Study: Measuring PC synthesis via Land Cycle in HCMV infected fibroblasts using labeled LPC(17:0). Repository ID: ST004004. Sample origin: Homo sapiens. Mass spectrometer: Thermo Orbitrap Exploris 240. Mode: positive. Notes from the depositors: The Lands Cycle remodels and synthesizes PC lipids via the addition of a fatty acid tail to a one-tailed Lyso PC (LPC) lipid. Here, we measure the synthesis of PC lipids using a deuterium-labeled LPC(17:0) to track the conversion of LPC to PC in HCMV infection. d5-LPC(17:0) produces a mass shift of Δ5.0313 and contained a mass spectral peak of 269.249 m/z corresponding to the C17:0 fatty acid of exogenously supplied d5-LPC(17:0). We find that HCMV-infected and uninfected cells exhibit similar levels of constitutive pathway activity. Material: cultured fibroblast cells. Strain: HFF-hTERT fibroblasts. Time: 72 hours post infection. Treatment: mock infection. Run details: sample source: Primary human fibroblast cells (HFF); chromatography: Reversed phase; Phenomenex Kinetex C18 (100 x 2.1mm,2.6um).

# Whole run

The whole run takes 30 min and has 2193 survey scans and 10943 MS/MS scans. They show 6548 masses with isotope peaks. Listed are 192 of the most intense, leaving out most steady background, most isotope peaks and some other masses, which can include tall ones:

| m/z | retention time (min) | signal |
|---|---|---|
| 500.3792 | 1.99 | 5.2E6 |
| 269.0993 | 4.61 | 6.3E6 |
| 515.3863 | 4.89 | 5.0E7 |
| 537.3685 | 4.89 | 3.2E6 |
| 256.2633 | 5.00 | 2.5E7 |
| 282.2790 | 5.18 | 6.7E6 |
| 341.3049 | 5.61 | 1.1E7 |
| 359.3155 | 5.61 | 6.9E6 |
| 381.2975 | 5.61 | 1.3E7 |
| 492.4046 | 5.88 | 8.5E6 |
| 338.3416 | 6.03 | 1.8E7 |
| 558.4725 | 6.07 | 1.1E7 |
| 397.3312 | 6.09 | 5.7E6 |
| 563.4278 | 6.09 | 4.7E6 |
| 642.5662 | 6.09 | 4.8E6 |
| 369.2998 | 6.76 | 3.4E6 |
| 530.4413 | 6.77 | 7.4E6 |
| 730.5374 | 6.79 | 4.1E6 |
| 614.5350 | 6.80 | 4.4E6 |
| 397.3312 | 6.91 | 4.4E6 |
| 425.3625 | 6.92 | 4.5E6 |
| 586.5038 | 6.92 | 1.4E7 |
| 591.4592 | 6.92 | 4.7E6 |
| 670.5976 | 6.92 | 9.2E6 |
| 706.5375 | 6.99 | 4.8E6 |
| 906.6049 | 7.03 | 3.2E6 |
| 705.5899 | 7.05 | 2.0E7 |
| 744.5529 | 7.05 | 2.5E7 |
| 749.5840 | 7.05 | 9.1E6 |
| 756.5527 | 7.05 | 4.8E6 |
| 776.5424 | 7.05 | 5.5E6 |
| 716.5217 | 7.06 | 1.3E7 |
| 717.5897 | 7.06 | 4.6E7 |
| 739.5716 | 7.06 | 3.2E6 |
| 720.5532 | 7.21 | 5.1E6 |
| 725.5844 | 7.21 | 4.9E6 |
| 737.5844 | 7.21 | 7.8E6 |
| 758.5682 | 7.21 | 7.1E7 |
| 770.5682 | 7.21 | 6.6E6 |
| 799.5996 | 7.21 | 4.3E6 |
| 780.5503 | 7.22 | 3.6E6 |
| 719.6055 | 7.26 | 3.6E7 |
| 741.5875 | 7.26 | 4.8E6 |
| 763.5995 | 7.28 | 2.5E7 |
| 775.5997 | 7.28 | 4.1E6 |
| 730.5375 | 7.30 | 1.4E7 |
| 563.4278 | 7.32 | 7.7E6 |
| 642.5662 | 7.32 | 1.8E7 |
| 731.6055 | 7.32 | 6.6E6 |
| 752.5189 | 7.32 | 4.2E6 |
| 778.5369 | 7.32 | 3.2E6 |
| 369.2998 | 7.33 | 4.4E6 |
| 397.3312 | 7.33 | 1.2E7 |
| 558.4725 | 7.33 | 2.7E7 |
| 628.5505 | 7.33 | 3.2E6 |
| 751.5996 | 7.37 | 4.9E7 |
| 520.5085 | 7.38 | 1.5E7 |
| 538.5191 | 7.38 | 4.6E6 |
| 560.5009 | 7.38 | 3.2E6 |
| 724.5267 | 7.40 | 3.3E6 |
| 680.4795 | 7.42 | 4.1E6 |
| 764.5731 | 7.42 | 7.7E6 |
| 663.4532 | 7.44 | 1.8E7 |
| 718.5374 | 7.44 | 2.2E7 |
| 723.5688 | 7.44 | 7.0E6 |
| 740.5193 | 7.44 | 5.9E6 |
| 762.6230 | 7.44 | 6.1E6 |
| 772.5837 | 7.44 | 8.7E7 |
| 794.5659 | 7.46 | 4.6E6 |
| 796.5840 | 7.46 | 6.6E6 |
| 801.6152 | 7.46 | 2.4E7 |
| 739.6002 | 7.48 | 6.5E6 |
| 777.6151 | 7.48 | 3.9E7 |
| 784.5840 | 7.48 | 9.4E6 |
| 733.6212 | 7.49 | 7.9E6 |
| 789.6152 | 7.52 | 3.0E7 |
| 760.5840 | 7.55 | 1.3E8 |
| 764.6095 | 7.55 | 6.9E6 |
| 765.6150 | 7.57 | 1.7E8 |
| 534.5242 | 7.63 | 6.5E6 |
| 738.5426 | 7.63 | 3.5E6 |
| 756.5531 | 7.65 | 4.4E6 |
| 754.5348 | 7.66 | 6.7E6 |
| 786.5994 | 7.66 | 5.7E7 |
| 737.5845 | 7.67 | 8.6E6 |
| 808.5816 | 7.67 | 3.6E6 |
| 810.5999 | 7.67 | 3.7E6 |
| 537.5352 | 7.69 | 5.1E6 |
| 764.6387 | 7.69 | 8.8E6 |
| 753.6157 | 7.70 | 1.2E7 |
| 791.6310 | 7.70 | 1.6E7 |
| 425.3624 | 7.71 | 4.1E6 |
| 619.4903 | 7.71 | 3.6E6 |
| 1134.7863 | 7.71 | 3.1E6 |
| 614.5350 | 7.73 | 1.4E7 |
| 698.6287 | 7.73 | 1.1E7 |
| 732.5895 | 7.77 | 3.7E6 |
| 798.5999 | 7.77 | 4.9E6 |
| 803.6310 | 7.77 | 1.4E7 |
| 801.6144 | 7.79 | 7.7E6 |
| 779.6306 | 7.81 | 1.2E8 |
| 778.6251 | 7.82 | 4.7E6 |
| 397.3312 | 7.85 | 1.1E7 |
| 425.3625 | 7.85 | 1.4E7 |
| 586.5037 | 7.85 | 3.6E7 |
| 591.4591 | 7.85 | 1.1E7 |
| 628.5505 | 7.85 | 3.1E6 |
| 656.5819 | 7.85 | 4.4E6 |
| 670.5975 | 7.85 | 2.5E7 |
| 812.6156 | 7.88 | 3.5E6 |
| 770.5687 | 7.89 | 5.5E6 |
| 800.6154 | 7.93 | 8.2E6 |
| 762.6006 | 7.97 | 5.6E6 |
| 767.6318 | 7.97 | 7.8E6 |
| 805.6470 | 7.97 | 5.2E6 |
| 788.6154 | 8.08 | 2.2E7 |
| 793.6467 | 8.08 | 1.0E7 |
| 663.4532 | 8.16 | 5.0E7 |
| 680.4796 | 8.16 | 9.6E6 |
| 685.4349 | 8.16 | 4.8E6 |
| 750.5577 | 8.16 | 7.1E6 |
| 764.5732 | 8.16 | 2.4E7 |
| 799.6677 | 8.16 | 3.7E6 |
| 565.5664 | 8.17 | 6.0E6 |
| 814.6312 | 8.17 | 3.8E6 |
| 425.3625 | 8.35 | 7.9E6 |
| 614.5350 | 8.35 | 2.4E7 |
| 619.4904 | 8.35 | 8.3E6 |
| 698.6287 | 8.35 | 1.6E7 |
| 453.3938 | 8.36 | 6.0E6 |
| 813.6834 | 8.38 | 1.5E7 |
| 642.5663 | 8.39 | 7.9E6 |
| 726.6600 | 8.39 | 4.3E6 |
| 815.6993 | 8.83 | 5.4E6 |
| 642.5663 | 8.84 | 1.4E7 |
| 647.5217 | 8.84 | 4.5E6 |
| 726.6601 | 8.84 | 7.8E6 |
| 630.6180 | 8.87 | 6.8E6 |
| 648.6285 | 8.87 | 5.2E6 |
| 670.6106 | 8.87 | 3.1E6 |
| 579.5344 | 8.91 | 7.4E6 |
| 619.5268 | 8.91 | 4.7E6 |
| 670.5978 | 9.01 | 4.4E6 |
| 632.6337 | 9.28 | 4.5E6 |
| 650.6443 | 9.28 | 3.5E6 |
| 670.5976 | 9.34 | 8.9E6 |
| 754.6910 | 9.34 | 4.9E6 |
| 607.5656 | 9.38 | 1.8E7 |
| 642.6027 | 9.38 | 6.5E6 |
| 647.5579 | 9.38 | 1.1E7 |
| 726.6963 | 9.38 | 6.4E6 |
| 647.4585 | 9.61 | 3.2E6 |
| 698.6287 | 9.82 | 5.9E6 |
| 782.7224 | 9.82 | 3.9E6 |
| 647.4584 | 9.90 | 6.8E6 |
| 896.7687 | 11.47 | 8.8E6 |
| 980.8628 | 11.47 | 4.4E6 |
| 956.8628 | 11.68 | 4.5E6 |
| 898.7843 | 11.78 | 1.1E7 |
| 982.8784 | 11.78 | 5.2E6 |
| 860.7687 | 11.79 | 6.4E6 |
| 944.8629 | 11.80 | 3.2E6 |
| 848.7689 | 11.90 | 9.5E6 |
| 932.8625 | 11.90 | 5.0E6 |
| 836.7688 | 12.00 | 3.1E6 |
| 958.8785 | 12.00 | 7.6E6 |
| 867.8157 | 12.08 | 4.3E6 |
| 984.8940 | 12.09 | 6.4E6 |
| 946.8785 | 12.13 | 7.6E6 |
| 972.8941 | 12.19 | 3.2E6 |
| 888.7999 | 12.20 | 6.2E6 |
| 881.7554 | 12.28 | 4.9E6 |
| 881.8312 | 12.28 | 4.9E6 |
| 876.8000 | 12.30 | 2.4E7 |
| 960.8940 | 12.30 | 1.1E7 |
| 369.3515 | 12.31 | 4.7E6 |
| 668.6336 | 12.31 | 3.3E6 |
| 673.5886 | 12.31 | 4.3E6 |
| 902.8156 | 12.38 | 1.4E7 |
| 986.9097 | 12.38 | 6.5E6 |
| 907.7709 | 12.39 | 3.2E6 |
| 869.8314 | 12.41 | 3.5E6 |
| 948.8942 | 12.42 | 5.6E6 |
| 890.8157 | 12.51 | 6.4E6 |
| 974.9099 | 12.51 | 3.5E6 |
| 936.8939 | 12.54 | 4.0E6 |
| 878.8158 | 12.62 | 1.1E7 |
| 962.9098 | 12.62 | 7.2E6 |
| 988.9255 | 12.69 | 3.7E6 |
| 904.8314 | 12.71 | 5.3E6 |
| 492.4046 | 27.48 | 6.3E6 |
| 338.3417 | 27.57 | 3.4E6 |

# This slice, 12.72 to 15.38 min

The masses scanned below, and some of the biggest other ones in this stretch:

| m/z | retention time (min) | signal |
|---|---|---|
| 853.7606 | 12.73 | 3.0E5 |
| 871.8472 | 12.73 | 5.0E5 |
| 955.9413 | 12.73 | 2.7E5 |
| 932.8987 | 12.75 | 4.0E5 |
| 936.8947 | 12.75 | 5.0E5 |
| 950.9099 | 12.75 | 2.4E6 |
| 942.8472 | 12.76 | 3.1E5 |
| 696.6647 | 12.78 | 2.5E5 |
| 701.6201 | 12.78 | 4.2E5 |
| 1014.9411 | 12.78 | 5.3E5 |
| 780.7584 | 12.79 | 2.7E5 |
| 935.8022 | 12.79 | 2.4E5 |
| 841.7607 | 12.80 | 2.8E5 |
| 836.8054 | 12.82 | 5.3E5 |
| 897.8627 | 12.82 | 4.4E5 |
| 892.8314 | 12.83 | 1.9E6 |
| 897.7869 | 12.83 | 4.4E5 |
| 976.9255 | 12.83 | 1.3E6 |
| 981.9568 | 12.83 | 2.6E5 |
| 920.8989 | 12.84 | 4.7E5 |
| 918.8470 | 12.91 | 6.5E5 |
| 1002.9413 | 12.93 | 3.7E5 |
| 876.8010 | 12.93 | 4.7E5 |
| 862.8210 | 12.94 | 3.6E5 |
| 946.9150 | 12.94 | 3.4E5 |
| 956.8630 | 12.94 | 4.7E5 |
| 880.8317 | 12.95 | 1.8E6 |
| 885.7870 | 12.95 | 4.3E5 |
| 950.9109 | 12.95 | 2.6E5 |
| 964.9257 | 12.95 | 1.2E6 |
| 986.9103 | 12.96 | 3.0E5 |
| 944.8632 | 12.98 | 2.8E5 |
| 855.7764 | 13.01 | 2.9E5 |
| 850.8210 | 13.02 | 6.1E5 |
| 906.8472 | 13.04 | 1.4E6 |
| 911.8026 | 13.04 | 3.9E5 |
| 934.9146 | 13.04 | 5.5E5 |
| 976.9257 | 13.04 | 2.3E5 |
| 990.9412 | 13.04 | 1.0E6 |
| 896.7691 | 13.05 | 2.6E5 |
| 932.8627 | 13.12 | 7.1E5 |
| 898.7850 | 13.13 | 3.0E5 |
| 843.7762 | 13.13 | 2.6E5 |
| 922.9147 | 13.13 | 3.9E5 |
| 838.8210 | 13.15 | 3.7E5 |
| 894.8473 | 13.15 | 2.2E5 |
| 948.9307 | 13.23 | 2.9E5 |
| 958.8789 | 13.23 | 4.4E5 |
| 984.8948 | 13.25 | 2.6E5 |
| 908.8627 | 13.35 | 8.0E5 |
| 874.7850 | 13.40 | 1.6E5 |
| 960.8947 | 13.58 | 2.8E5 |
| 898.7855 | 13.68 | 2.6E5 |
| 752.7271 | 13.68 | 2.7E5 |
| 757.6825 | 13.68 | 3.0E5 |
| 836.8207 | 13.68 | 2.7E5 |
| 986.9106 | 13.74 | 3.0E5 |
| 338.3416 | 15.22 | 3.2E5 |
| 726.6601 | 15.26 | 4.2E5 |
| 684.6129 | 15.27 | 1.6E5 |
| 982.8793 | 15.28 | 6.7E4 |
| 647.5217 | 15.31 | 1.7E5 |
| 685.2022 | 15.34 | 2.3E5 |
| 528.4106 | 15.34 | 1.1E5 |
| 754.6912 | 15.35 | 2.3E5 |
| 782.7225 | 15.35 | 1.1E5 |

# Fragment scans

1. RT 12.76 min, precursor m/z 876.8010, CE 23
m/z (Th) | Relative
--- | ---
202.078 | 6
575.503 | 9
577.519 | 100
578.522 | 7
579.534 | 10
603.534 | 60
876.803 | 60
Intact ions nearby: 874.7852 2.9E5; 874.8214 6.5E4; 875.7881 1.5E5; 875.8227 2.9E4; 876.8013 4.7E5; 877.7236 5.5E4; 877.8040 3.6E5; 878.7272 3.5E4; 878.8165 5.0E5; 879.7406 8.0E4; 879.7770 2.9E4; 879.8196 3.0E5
Lipid: TG 52:2 (C55H102O6, [M+NH4]+).
Assigned peaks: 876.803 = precursor; 603.534 = C39H71O4+; 579.534 = C37H71O4+; 577.519 = C37H69O4+; 575.503 = C37H67O4+

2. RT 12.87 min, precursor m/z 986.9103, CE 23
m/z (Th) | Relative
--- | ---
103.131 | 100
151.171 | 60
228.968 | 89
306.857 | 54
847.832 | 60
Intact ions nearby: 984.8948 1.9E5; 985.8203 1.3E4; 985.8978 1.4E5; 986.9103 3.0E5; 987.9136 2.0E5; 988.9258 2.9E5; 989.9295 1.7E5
Tentative composition C63H120NO6+. Much of the strong signal is not assigned to this ion.

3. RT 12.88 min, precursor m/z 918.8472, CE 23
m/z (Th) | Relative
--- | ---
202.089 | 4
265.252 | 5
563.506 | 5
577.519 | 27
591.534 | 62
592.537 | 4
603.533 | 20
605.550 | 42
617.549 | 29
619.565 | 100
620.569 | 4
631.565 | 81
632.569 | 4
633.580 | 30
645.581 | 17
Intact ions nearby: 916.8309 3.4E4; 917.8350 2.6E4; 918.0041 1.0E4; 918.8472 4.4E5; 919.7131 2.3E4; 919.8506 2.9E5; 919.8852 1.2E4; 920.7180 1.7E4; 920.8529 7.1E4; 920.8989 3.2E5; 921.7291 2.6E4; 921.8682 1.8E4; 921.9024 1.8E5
Level 3: TG 55:2 | C58H108O6 | [M+NH4]+.
Assigned peaks: 645.581 = C42H77O4+; 633.580 = C41H77O4+; 631.565 = C41H75O4+; 619.565 = C40H75O4+; 617.549 = C40H73O4+; 605.550 = C39H73O4+; 603.533 = C39H71O4+; 591.534 = C38H71O4+; 577.519 = C37H69O4+; 265.252 = C18H33O+

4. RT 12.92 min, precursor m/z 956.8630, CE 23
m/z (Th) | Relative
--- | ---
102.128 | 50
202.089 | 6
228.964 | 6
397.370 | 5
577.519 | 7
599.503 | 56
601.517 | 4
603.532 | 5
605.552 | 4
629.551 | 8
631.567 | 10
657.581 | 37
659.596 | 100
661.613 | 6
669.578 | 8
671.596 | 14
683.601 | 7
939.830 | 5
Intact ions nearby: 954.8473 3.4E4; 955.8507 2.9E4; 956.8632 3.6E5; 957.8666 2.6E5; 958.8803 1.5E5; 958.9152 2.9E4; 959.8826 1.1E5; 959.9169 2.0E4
The ion is C61H114NO6+. (p = 0.99).
Assigned peaks: 671.596 = C44H79O4+; 661.613 = C43H81O4+; 659.596 = C43H79O4+; 657.581 = C43H77O4+; 631.567 = C41H75O4+; 629.551 = C41H73O4+; 601.517 = C39H69O4+; 599.503 = C39H67O4+; 577.519 = C37H69O4+

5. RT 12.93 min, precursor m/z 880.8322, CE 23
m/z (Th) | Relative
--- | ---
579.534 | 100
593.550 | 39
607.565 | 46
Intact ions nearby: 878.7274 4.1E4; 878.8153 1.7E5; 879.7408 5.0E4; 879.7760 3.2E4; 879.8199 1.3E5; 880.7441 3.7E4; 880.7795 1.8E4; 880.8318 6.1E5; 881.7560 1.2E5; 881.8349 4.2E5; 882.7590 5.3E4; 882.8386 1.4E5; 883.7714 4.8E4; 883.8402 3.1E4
Level 3: TG 52:0 | C55H106O6 | [M+NH4]+. Sum composition; the individual chains are not resolved.
Assigned peaks: 607.565 = C39H75O4+; 593.550 = C38H73O4+; 579.534 = C37H71O4+

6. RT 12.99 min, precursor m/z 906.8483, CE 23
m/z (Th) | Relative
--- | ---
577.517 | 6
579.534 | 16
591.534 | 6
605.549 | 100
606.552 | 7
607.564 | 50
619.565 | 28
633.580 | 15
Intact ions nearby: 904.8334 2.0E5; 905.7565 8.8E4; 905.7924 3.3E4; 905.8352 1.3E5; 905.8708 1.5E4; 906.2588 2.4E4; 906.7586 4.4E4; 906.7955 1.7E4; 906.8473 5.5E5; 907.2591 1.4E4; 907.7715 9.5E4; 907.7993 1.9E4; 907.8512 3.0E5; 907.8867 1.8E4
Level 3: TG 54:1 | C57H108O6 | [M+NH4]+.
Assigned peaks: 633.580 = C41H77O4+; 619.565 = C40H75O4+; 607.564 = C39H75O4+; 605.549 = C39H73O4+; 591.534 = C38H71O4+; 579.534 = C37H71O4+; 577.517 = C37H69O4+

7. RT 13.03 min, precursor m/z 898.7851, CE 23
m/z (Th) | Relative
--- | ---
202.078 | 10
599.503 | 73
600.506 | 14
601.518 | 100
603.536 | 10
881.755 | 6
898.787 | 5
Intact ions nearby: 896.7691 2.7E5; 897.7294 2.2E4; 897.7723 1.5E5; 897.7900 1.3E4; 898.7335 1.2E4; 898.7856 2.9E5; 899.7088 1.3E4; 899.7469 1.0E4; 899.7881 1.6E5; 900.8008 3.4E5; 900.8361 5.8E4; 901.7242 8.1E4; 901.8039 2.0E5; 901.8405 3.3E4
Ion C57H104NO6+, likely [M+NH4]+ of C57H100O6; structure open. (p = 0.98).
Assigned peaks: 898.787 = precursor; 603.536 = C39H71O4+; 601.518 = C39H69O4+; 599.503 = C39H67O4+

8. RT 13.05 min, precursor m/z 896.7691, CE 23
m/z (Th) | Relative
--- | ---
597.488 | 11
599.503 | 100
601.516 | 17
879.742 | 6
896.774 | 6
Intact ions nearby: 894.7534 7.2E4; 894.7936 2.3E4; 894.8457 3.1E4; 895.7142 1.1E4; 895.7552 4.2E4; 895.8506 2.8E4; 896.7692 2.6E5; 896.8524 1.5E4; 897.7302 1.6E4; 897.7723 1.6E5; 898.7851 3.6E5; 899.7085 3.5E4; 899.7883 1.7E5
Lipid: TG 54:6 (C57H98O6, [M+NH4]+). Sum composition; the individual chains are not resolved.
Assigned peaks: 896.774 = precursor; 879.742 = C57H99O6+ loss of NH3; 599.503 = C39H67O4+; 597.488 = C39H65O4+

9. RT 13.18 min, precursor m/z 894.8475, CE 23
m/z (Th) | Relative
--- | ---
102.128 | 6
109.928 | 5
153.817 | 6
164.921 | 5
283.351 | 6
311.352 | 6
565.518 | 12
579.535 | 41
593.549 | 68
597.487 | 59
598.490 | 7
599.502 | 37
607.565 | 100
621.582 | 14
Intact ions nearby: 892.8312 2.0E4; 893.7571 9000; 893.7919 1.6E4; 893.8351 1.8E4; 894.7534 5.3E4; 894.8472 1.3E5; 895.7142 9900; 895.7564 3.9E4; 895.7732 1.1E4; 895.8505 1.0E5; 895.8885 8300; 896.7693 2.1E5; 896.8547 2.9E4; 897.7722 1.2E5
Level 3: TG 53:0 | C56H108O6 | [M+NH4]+.
Assigned peaks: 621.582 = C40H77O4+; 607.565 = C39H75O4+; 593.549 = C38H73O4+; 579.535 = C37H71O4+; 565.518 = C36H69O4+; 102.128 = C6H16N+

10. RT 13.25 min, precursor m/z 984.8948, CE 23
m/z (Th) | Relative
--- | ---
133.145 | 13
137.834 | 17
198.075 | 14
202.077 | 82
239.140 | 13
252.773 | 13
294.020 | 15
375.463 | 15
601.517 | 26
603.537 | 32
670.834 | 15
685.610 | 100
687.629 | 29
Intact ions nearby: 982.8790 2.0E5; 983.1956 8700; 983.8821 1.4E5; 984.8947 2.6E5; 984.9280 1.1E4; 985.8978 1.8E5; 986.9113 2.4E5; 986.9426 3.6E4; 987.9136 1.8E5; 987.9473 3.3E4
triacylglycerol; TG 60:4; C63H114O6; [M+NH4]+. Only the total of carbons and double bonds is known.
Assigned peaks: 687.629 = C45H83O4+; 603.537 = C39H71O4+; 601.517 = C39H69O4+; 202.077 = C16H10+•; 198.075 = C9H12NO4+

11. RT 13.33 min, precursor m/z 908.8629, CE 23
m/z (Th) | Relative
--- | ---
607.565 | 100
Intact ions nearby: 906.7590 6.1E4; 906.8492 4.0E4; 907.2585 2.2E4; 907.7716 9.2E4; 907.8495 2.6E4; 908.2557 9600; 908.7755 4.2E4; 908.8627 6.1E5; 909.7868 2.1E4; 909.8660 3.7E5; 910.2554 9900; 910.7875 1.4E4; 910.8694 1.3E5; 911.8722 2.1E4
Level 3: TG 54:0 | C57H110O6 | [M+NH4]+. Sum composition; the individual chains are not resolved.
Assigned peaks: 607.565 = C39H75O4+

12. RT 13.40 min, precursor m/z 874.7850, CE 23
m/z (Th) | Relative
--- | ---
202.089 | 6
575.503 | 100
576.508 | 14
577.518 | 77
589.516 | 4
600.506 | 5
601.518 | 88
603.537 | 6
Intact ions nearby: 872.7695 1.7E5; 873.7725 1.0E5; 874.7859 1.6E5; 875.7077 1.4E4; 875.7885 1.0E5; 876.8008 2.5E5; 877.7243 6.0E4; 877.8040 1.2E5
Lipid: TG 52:3 (C55H100O6, [M+NH4]+).
Assigned peaks: 601.518 = C39H69O4+; 577.518 = C37H69O4+; 575.503 = C37H67O4+

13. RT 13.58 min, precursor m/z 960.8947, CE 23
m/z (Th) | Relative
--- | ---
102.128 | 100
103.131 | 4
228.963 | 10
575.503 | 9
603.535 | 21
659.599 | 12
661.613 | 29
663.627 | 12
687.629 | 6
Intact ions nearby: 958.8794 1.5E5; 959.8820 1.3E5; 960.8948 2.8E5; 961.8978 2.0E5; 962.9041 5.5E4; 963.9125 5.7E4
The ion is C61H118NO6+. (p = 0.96).
Assigned peaks: 687.629 = C45H83O4+; 663.627 = C43H83O4+; 661.613 = C43H81O4+; 659.599 = C43H79O4+; 603.535 = C39H71O4+; 575.503 = C37H67O4+

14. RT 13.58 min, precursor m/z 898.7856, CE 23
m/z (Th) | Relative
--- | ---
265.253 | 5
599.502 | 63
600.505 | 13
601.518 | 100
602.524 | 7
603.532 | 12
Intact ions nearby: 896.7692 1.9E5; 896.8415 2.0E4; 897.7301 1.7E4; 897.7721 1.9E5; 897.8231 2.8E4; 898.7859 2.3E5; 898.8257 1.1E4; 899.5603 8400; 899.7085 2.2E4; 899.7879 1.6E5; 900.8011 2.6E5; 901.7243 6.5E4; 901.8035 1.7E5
Ion C57H104NO6+, likely [M+NH4]+ of C57H100O6; structure open. (p = 0.96). Likely class: Glycerolipids.
Assigned peaks: 601.518 = C39H69O4+; 599.502 = C39H67O4+; 265.253 = C18H33O+

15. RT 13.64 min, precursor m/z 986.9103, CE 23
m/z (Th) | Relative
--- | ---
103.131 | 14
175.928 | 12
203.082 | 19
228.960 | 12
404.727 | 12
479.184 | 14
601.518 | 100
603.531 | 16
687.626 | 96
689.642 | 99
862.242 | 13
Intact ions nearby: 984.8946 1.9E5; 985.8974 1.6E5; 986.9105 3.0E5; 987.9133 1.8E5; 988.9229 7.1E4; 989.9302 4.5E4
triacylglycerol; TG 60:3; C63H116O6; [M+NH4]+.
Assigned peaks: 689.642 = C45H85O4+; 687.626 = C45H83O4+; 601.518 = C39H69O4+

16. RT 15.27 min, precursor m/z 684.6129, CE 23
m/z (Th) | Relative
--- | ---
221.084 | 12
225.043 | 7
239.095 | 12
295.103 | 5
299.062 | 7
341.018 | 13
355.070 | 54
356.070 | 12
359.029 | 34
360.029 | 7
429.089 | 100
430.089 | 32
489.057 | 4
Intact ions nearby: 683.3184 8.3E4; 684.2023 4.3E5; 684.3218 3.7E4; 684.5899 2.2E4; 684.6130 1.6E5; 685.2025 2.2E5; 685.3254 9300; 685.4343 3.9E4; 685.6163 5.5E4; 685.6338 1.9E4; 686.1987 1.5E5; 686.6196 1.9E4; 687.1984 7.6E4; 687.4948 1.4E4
Reads as siloxane background ion. (p = 0.95) The spectrum may be mixed.

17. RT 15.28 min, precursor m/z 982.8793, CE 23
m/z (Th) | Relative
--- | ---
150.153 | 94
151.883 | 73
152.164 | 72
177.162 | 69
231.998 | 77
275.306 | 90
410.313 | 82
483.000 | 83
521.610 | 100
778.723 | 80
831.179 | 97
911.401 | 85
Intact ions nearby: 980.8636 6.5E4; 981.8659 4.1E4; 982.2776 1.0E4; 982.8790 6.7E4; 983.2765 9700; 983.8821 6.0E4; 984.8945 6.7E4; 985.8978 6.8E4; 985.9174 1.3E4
Tentative composition C63H116NO6+. Much of the strong signal is not assigned to this ion.

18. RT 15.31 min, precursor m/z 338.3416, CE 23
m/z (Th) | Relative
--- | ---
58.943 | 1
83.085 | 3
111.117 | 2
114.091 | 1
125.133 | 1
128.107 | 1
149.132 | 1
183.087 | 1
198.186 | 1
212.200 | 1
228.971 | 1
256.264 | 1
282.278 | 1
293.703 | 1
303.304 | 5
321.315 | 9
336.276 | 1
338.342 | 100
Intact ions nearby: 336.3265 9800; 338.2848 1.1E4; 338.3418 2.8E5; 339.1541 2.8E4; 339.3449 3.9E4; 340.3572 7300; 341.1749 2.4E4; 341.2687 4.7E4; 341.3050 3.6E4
Ion C22H44NO+, likely [M+H]+ of C22H43NO; structure open. (p = 0.88).
Assigned peaks: 338.342 = precursor; 321.315 = C22H41O+ loss of NH3; 303.304 = C22H39+ loss of H2O + NH3; 256.264 = C16H34NO+ loss of C6H10; 212.200 = C13H26NO+ loss of C9H18; 198.186 = C12H24NO+ loss of C10H20; 149.132 = C11H17+; 128.107 = C7H14NO+; 125.133 = C9H17+; 114.091 = C6H12NO+; 111.117 = C8H15+; 83.085 = C6H11+

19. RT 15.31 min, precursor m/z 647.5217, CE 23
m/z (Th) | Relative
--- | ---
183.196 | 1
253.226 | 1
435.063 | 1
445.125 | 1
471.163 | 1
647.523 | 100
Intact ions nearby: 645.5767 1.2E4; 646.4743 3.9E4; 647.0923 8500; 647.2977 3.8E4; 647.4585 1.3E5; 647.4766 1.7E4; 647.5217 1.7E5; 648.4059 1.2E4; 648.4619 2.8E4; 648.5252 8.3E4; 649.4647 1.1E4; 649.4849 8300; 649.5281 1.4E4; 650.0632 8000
The ion is C38H72NaO6+. Another ion of the same compound would help confirm this. The spectrum may be mixed.

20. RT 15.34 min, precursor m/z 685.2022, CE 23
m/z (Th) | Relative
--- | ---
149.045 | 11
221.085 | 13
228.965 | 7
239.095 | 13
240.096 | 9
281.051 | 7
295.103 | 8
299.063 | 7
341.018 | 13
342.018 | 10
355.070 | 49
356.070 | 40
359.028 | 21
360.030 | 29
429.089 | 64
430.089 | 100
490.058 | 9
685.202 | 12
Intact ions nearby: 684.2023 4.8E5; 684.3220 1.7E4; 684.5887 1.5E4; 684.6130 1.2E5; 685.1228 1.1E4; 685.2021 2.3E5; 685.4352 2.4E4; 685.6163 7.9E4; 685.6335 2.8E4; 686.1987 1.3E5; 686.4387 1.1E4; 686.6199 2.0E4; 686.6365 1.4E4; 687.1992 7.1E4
Reads as siloxane background ion. (p = 0.95) The spectrum may be mixed.

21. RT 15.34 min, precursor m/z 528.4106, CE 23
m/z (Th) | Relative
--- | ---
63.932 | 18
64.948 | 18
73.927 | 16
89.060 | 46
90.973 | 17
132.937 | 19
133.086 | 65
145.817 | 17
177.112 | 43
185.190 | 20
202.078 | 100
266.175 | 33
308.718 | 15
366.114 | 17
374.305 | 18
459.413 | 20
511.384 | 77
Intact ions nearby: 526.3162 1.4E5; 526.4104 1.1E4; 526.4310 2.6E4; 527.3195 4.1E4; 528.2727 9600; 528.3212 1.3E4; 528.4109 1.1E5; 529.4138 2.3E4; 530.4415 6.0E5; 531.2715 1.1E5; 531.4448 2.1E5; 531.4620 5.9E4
The ion is C26H58NO9+. (p = 0.99).
Assigned peaks: 511.384 = C26H55O9+ loss of NH3; 266.175 = C15H24NO3+; 185.190 = C12H25O+; 177.112 = C8H17O4+; 133.086 = C6H13O3+; 89.060 = C4H9O2+

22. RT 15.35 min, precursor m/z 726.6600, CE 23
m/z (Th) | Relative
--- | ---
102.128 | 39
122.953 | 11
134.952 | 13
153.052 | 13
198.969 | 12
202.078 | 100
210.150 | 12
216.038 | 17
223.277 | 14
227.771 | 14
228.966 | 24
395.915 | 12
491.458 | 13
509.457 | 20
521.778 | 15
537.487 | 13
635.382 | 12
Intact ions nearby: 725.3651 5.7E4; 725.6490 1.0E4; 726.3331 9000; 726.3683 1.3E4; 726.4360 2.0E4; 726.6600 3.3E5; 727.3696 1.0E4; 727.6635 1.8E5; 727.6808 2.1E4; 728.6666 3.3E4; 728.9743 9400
Tentative composition C44H88NO6+.

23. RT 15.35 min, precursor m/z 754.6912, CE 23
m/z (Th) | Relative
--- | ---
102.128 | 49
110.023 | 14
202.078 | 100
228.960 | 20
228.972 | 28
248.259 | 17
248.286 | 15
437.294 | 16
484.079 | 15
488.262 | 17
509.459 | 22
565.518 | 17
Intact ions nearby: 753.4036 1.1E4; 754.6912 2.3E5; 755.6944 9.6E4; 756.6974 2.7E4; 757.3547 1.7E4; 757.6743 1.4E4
Tentative composition C46H92NO6+. A better scan would help confirm this.

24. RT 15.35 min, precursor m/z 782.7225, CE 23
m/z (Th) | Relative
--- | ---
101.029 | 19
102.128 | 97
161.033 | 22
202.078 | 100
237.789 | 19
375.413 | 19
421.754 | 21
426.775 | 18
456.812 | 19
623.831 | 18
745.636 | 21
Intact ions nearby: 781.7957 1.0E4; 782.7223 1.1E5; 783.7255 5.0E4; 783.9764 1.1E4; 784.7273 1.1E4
Tentative composition C48H96NO6+.

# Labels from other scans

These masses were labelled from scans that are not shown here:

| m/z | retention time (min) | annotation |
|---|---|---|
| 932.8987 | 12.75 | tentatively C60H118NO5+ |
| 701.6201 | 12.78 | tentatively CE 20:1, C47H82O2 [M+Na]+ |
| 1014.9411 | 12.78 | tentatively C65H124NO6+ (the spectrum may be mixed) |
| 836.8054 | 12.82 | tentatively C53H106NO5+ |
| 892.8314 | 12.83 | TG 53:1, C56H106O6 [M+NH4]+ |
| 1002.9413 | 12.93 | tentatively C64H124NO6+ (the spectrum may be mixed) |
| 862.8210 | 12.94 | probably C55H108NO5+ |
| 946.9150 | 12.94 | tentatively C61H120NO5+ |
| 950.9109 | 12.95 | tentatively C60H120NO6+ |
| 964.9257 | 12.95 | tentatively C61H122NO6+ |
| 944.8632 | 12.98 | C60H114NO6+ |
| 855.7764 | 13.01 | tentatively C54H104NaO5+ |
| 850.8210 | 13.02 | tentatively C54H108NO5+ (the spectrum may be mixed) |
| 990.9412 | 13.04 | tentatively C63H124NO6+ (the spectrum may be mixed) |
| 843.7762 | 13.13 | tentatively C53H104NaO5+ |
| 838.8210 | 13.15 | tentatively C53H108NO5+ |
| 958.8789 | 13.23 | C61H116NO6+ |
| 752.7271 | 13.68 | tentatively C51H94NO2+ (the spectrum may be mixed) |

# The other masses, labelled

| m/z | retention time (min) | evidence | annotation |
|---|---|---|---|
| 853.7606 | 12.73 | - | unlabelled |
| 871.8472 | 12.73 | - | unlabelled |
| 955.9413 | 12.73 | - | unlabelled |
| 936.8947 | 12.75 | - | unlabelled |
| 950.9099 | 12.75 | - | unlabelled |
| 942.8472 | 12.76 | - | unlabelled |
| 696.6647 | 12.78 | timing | probably [M+NH4]+ of the molecule that gives 701.6201 (tentatively CE 20:1) |
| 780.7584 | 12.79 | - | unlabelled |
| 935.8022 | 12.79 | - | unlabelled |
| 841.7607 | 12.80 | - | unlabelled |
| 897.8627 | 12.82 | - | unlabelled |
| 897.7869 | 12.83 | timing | probably [M+Na]+ of the molecule that gives 892.8314 (TG 53:1) |
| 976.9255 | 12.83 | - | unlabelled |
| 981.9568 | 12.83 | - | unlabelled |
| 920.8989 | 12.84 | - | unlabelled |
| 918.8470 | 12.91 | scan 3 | TG 55:2, C58H108O6 [M+NH4]+ |
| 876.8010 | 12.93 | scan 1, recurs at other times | TG 52:2, C55H102O6 [M+NH4]+ (perhaps background, or a peak's tail) |
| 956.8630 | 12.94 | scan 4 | C61H114NO6+ |
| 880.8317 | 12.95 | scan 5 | TG 52:0, C55H106O6 [M+NH4]+ |
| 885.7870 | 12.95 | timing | probably [M+Na]+ of the molecule that gives 880.8317 (TG 52:0) |
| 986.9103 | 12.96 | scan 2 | tentatively C63H120NO6+ (the spectrum may be mixed) |
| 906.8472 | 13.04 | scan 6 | TG 54:1, C57H108O6 [M+NH4]+ |
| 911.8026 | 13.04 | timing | probably [M+Na]+ of the molecule that gives 906.8472 (TG 54:1) |
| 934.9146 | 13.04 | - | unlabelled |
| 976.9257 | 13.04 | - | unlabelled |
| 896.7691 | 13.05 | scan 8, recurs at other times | TG 54:6, C57H98O6 [M+NH4]+ (perhaps background, or a peak's tail) |
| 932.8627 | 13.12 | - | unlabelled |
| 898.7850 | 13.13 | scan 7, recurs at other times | probably C57H100O6 [M+NH4]+ (perhaps background, or a peak's tail) |
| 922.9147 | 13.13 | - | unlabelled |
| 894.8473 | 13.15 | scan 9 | TG 53:0, C56H108O6 [M+NH4]+ |
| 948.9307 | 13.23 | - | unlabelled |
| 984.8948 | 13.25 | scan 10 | TG 60:4, C63H114O6 [M+NH4]+ |
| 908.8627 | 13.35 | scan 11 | TG 54:0, C57H110O6 [M+NH4]+ |
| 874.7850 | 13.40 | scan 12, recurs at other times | TG 52:3, C55H100O6 [M+NH4]+ (perhaps background, or a peak's tail) |
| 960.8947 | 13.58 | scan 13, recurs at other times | C61H118NO6+ (perhaps background, or a peak's tail) |
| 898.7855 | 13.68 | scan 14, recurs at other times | probably C57H100O6 [M+NH4]+ (perhaps background, or a peak's tail) |
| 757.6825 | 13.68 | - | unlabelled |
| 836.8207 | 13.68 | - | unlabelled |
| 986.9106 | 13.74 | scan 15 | TG 60:3, C63H116O6 [M+NH4]+ |
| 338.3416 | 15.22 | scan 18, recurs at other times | probably C22H43NO [M+H]+ (perhaps background, or a peak's tail) |
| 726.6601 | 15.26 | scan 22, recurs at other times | tentatively C44H88NO6+ (perhaps background, or a peak's tail) |
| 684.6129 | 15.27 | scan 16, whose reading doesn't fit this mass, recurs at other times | unlabelled (perhaps background, or a peak's tail) |
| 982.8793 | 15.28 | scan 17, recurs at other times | tentatively C63H116NO6+ (the spectrum may be mixed) (perhaps background, or a peak's tail) |
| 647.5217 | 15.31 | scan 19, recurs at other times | probably C38H72NaO6+ (the spectrum may be mixed) (perhaps background, or a peak's tail) |
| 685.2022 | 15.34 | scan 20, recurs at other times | probably a siloxane background ion (perhaps background, or a peak's tail) |
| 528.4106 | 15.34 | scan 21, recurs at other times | C26H58NO9+ (perhaps background, or a peak's tail) |
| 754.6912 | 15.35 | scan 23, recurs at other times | tentatively C46H92NO6+ (perhaps background, or a peak's tail) |
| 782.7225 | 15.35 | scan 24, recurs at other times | tentatively C48H96NO6+ (perhaps background, or a peak's tail) |

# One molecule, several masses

- At 12.78 min, 2 masses probably come from one molecule, tentatively CE 20:1 (C47H82O2): 701.6201 [M+Na]+ and 696.6647 [M+NH4]+.
- At 12.83 min, 2 masses probably come from one molecule, TG 53:1 (C56H106O6): 892.8314 [M+NH4]+ and 897.7869 [M+Na]+.
- At 12.95 min, 2 masses probably come from one molecule, TG 52:0 (C55H106O6): 880.8317 [M+NH4]+ and 885.7870 [M+Na]+.
- At 13.04 min, 2 masses probably come from one molecule, TG 54:1 (C57H108O6): 906.8472 [M+NH4]+ and 911.8026 [M+Na]+.